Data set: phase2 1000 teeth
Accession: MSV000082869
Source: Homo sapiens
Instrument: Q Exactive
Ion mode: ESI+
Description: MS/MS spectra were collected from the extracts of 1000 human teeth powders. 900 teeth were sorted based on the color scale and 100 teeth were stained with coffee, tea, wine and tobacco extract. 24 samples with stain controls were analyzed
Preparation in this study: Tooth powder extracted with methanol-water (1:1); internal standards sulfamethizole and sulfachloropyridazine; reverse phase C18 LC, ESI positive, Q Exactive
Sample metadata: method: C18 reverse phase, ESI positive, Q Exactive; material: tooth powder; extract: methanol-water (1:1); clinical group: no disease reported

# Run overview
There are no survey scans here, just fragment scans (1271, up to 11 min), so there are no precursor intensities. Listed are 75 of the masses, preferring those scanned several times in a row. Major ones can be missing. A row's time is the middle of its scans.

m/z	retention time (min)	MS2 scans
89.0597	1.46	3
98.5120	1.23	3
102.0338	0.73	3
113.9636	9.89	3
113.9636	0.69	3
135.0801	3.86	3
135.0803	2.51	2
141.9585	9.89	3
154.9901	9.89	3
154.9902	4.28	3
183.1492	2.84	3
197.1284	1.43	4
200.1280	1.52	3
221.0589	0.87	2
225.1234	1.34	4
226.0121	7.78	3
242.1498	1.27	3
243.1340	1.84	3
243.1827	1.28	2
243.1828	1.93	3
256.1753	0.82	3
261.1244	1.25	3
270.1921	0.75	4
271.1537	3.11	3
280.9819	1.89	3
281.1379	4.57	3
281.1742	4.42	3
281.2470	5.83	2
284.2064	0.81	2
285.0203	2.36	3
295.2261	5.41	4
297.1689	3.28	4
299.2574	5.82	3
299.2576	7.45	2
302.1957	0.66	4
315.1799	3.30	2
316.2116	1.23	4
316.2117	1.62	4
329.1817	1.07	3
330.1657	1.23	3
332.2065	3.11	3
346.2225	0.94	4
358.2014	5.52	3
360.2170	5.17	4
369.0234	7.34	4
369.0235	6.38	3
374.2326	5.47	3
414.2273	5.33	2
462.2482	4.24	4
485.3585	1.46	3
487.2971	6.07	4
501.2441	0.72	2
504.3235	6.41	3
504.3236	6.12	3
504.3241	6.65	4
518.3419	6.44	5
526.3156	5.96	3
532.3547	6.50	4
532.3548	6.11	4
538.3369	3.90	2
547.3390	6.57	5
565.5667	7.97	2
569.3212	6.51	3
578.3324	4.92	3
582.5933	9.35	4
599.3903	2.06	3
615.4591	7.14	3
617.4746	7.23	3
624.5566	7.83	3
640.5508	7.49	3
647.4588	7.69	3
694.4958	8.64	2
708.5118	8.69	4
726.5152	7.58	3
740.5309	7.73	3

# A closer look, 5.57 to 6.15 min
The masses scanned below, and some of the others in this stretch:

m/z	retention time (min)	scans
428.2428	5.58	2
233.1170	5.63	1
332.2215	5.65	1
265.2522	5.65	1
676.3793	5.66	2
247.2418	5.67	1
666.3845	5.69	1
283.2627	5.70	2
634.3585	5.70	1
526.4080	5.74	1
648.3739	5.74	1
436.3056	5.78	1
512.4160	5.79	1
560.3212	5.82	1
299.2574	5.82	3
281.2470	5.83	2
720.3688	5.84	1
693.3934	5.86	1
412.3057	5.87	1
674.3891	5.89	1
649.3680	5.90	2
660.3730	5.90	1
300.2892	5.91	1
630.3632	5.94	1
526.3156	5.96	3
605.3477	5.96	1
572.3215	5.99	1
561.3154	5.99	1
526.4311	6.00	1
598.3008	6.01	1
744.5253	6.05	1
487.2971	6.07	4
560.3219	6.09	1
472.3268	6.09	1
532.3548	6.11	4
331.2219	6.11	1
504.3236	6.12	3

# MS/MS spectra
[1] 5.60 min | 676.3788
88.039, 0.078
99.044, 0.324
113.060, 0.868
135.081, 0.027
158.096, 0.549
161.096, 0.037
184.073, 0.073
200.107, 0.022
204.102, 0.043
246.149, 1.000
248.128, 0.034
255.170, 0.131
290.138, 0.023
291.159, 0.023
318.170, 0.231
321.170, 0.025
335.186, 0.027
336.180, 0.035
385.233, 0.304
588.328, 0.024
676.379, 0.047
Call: Small ions: 158.096 C11H12N+, 113.060 C6H9O2+, 99.044 C5H7O2+, 88.039 C3H6NO2+.

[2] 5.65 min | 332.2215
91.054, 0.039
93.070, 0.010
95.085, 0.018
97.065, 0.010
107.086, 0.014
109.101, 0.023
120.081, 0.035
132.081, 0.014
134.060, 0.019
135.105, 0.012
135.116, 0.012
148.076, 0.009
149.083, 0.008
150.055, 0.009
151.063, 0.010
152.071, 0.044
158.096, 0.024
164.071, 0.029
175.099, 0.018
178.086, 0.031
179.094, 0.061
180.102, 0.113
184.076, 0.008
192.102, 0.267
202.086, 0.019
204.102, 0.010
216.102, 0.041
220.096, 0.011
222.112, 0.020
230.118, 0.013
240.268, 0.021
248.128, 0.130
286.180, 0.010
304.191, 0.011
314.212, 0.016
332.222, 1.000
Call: The ion is C20H30NO3+.
Fragment ions: 332.222 precursor | 314.212 C20H28NO2+ | 248.128 C14H18NO3+ | 230.118 C14H16NO2+ | 222.112 C12H16NO3+ | 220.096 C12H14NO3+ | 216.102 C13H14NO2+ | 202.086 C12H12NO2+ | 192.102 C11H14NO2+ | 180.102 C10H14NO2+ | 179.094 C10H13NO2+• | 178.086 C10H12NO2+ | 164.071 C9H10NO2+ | 158.096 C11H12N+ | 152.071 C8H10NO2+ | 135.116 C10H15+ | 134.060 C8H8NO+ | 132.081 C9H10N+ | 120.081 C8H10N+ | 109.101 C8H13+ | 107.086 C8H11+ | 95.085 C7H11+ | 91.054 C7H7+

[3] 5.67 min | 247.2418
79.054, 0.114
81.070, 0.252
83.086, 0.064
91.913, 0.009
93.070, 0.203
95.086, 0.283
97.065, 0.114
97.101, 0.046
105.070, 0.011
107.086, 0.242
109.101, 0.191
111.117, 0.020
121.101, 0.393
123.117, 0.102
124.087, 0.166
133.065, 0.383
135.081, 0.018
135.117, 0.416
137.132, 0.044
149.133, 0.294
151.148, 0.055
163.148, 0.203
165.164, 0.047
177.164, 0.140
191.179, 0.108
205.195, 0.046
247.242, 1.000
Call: The ion is C18H31+.
Fragment ions: 247.242 precursor | 205.195 C15H25+ | 191.179 C14H23+ | 177.164 C13H21+ | 165.164 C12H21+ | 163.148 C12H19+ | 151.148 C11H19+ | 149.133 C11H17+ | 137.132 C10H17+ | 135.117 C10H15+ | 123.117 C9H15+ | 121.101 C9H13+ | 111.117 C8H15+ | 109.101 C8H13+ | 107.086 C8H11+ | 97.101 C7H13+ | 95.086 C7H11+ | 93.070 C7H9+ | 83.086 C6H11+ | 81.070 C6H9+ | 79.054 C6H7+

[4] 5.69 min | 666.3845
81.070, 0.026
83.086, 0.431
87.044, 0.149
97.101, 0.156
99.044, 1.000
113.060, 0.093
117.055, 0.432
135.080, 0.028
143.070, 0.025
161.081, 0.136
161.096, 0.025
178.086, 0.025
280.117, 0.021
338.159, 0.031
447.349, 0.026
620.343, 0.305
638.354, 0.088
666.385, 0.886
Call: Ion formula probably C35H56NO11+. This scan alone may not settle the call.
Fragment ions: 666.385 precursor | 638.354 C33H52NO11+ | 620.343 C33H50NO10+ | 161.081 C7H13O4+ | 117.055 C5H9O3+ | 113.060 C6H9O2+ | 99.044 C5H7O2+ | 97.101 C7H13+ | 87.044 C4H7O2+ | 83.086 C6H11+

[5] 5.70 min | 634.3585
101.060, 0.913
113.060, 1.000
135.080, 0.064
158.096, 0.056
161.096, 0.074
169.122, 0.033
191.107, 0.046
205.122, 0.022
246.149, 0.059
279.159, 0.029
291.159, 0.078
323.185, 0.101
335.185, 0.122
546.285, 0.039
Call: Likely formula C34H48O10 ([M+NH4]+, ion C34H52NO10+).
Fragment ions: 335.185 C19H27O5+ | 323.185 C18H27O5+ | 291.159 C17H23O4+ | 246.149 C15H20NO2+ | 191.107 C12H15O2+ | 161.096 C11H13O+ | 158.096 C11H12N+ | 135.080 C9H11O+ | 113.060 C6H9O2+ | 101.060 C5H9O2+
Chance of each structure for C34H48O10 [M+NH4]+: C=C(C)C(=O)OCCOCCOCCOc1ccc(C(C)(C)c2ccc(OCCOCCOCCOC(=O)CC)cc2)cc1 (in silico) (0.11) | none of these (0.89)

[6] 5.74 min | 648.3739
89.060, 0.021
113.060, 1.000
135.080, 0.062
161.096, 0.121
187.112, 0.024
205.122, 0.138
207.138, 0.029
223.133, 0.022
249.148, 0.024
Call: Likely formula C35H50O10 ([M+NH4]+, ion C35H54NO10+).
Fragment ions: 205.122 C13H17O2+ | 161.096 C11H13O+ | 135.080 C9H11O+ | 113.060 C6H9O2+

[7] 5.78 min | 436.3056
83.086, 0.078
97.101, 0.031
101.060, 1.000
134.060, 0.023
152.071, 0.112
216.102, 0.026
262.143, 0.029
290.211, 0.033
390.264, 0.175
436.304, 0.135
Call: The ion is C25H42NO5+.
Fragment ions: 436.304 precursor | 390.264 C23H36NO4+ | 152.071 C8H10NO2+ | 101.060 C5H9O2+ | 83.086 C6H11+

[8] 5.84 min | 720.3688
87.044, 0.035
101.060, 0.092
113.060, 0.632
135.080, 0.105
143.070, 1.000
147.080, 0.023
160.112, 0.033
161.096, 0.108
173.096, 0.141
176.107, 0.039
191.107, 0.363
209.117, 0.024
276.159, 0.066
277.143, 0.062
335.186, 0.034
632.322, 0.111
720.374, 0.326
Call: Small ions: 143.070 C7H11O3+, 135.080 C9H11O+, 113.060 C6H9O2+, 101.060 C5H9O2+.

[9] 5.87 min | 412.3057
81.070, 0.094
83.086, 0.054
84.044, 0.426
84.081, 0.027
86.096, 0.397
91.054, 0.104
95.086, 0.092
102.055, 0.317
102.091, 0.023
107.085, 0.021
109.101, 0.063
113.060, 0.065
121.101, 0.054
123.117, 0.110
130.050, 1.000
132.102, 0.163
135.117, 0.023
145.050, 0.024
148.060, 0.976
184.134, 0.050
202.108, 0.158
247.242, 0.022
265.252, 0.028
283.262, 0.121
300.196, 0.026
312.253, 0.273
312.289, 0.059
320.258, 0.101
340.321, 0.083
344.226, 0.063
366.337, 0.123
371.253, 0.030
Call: Likely formula C23H41NO5 ([M+H]+, ion C23H42NO5+). Class: Carboxylic acids and derivatives.
Fragment ions: 340.321 C21H42NO2+ | 320.258 C20H34NO2+ | 312.289 C19H38NO2+ | 312.253 C18H34NO3+ | 283.262 C18H35O2+ | 202.108 C9H16NO4+ | 184.134 C10H18NO2+ | 148.060 C5H10NO4+ | 132.102 C6H14NO2+ | 130.050 C5H8NO3+ | 123.117 C9H15+ | 121.101 C9H13+ | 113.060 C6H9O2+ | 109.101 C8H13+ | 102.055 C4H8NO2+ | 95.086 C7H11+ | 91.054 C7H7+ | 86.096 C5H12N+ | 84.044 C4H6NO+ | 83.086 C6H11+ | 81.070 C6H9+

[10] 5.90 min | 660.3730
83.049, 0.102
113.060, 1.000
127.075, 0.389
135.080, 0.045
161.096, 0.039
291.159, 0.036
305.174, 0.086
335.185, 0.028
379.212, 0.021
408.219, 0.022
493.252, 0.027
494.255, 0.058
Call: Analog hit: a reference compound | C=C(C)C(=O)OCCOCCOCCOc1ccc(C(C)(C)c2ccc(OCCOCCOCCOC(=O)C(=C)C)cc2)cc1 | [M+NH4]+ | delta +14.0157 | +CH2. That gives C36H50O10 ([M+NH4]+). The link is tentative.
Fragment ions: 379.212 C21H31O6+ | 335.185 C19H27O5+ | 305.174 C18H25O4+ | 291.159 C17H23O4+ | 161.096 C11H13O+ | 135.080 C9H11O+ | 127.075 C7H11O2+ | 113.060 C6H9O2+ | 83.049 C5H7O+

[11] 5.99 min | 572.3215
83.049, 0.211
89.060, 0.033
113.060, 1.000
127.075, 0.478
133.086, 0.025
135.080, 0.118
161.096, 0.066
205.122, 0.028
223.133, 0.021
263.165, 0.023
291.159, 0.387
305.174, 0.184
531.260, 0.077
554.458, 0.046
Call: Likely formula C32H42O8 ([M+NH4]+, ion C32H46NO8+).
Fragment ions: 305.174 C18H25O4+ | 291.159 C17H23O4+ | 161.096 C11H13O+ | 135.080 C9H11O+ | 127.075 C7H11O2+ | 113.060 C6H9O2+ | 83.049 C5H7O+

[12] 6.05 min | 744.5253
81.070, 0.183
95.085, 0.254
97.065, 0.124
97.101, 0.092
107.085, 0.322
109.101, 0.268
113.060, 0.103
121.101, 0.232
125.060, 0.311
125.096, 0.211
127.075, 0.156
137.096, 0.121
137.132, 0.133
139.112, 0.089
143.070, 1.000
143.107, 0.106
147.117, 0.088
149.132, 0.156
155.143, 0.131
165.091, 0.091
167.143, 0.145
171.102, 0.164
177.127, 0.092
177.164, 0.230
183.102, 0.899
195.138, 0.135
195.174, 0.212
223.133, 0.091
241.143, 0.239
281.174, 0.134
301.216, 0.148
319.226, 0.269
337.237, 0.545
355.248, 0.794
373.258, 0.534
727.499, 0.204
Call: The ion is C40H74NO11+.
Fragment ions: 727.499 C40H71O11+ | 373.258 C20H37O6+ | 355.248 C20H35O5+ | 337.237 C20H33O4+ | 319.226 C20H31O3+ | 301.216 C20H29O2+ | 281.174 C16H25O4+ | 241.143 C13H21O4+ | 223.133 C13H19O3+ | 195.174 C13H23O+ | 195.138 C12H19O2+ | 183.102 C10H15O3+ | 177.164 C13H21+ | 177.127 C12H17O+ | 171.102 C9H15O3+ | 167.143 C11H19O+ | 165.091 C10H13O2+ | 155.143 C10H19O+ | 149.132 C11H17+ | 147.117 C11H15+ | 143.107 C8H15O2+ | 143.070 C7H11O3+ | 139.112 C9H15O+ | 137.132 C10H17+ | 137.096 C9H13O+ | 127.075 C7H11O2+ | 125.096 C8H13O+ | 125.060 C7H9O2+ | 121.101 C9H13+ | 113.060 C6H9O2+ | 109.101 C8H13+ | 107.085 C8H11+ | 97.101 C7H13+ | 97.065 C6H9O+ | 95.085 C7H11+ | 81.070 C6H9+

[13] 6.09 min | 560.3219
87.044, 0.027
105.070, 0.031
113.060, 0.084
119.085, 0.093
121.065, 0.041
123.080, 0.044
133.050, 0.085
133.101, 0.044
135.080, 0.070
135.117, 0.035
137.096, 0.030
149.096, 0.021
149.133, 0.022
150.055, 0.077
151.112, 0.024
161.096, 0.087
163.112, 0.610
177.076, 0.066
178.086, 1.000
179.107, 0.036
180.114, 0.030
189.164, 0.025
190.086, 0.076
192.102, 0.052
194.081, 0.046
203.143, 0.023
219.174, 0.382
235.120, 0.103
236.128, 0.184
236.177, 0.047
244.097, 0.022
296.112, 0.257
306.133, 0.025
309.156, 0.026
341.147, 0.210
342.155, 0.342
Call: Ion formula probably C31H46NO8+.
Fragment ions: 342.155 C16H24NO7+ | 341.147 C16H23NO7+• | 296.112 C14H18NO6+ | 236.128 C13H18NO3+ | 235.120 C13H17NO3+• | 219.174 C15H23O+ | 194.081 C10H12NO3+ | 192.102 C11H14NO2+ | 190.086 C11H12NO2+ | 178.086 C10H12NO2+ | 177.076 C7H13O5+ | 163.112 C11H15O+ | 161.096 C11H13O+ | 150.055 C8H8NO2+ | 135.080 C9H11O+ | 133.101 C10H13+ | 133.050 C5H9O4+ | 123.080 C8H11O+ | 121.065 C8H9O+ | 119.085 C9H11+ | 113.060 C6H9O2+

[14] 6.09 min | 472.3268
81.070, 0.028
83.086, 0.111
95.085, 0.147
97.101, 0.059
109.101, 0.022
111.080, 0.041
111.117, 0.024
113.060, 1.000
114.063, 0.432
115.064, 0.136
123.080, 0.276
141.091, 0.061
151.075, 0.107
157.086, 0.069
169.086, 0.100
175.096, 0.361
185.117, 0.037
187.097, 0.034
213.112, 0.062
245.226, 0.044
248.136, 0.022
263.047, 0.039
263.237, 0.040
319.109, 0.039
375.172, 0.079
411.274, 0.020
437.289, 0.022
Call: Small ions: 157.086 C8H13O3+, 141.091 C8H13O2+, 123.080 C8H11O+, 113.060 C6H9O2+, 97.101 C7H13+, 95.085 C7H11+, 83.086 C6H11+.

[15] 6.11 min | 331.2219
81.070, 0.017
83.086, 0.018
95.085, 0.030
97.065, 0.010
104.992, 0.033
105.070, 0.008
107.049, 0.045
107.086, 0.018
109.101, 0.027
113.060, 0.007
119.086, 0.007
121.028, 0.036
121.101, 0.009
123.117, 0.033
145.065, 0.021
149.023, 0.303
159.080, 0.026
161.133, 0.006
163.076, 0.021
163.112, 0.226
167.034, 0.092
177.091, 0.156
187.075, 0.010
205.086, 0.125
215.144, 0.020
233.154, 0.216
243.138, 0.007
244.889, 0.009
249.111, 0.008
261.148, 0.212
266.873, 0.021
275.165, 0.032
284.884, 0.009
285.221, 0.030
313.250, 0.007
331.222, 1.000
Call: Ion formula probably C16H31N2O5+. This spectrum alone may not be enough to confirm it.
Fragment ions: 331.222 precursor | 233.154 C15H21O2+ | 215.144 C15H19O+ | 177.091 C11H13O2+ | 167.034 C8H7O4+ | 163.112 C11H15O+ | 163.076 C10H11O2+ | 159.080 C11H11O+ | 149.023 C8H5O3+ | 145.065 C10H9O+ | 123.117 C9H15+ | 121.028 C7H5O2+ | 109.101 C8H13+ | 107.086 C8H11+ | 107.049 C7H7O+ | 95.085 C7H11+ | 83.086 C6H11+ | 81.070 C6H9+

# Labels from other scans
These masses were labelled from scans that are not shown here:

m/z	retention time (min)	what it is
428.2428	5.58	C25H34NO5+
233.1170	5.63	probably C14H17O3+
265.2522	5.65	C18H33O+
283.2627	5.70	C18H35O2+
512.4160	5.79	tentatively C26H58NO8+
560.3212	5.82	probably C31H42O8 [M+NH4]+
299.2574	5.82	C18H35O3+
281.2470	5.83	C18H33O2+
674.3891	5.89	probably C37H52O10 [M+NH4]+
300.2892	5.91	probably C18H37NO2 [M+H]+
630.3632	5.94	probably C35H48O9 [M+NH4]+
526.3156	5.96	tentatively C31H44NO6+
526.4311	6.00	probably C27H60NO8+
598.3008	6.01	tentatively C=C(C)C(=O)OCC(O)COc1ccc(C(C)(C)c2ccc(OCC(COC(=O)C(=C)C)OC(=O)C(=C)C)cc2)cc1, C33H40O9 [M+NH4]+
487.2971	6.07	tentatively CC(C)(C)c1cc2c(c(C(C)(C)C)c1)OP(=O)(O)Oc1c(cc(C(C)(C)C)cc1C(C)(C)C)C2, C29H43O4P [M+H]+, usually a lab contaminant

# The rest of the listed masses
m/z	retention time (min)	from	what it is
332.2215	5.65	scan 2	C20H30NO3+
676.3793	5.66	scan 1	unknown
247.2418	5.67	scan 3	C18H31+
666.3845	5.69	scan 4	tentatively C35H56NO11+
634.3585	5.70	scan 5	probably C34H48O10 [M+NH4]+
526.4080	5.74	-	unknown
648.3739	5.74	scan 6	probably C35H50O10 [M+NH4]+
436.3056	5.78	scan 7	C25H42NO5+
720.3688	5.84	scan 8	unknown
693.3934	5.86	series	probably an ethoxylated polymer, one of a series 44.026 Da apart in neutral mass
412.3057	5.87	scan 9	probably C23H41NO5 [M+H]+
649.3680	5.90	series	probably an ethoxylated polymer, one of a series 44.026 Da apart in neutral mass
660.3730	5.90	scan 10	probably C36H50O10 [M+NH4]+
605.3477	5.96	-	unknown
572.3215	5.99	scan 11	probably C32H42O8 [M+NH4]+
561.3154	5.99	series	probably an ethoxylated polymer, one of a series 44.026 Da apart in neutral mass
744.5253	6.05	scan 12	C40H74NO11+
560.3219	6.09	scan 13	tentatively C31H46NO8+
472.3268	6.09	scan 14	unknown
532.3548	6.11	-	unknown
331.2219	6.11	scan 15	tentatively C16H31N2O5+
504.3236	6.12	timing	probably [M+NH4]+ of the molecule that gives 487.2971 (C29H43O4P), usually a lab contaminant

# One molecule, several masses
- At 6.07 min, 2 masses probably come from one molecule, tentatively CC(C)(C)c1cc2c(c(C(C)(C)C)c1)OP(=O)(O)Oc1c(cc(C(C)(C)C)cc1C(C)(C)C)C2 (C29H43O4P), usually a lab contaminant: 487.2971 [M+H]+ and 504.3236 [M+NH4]+.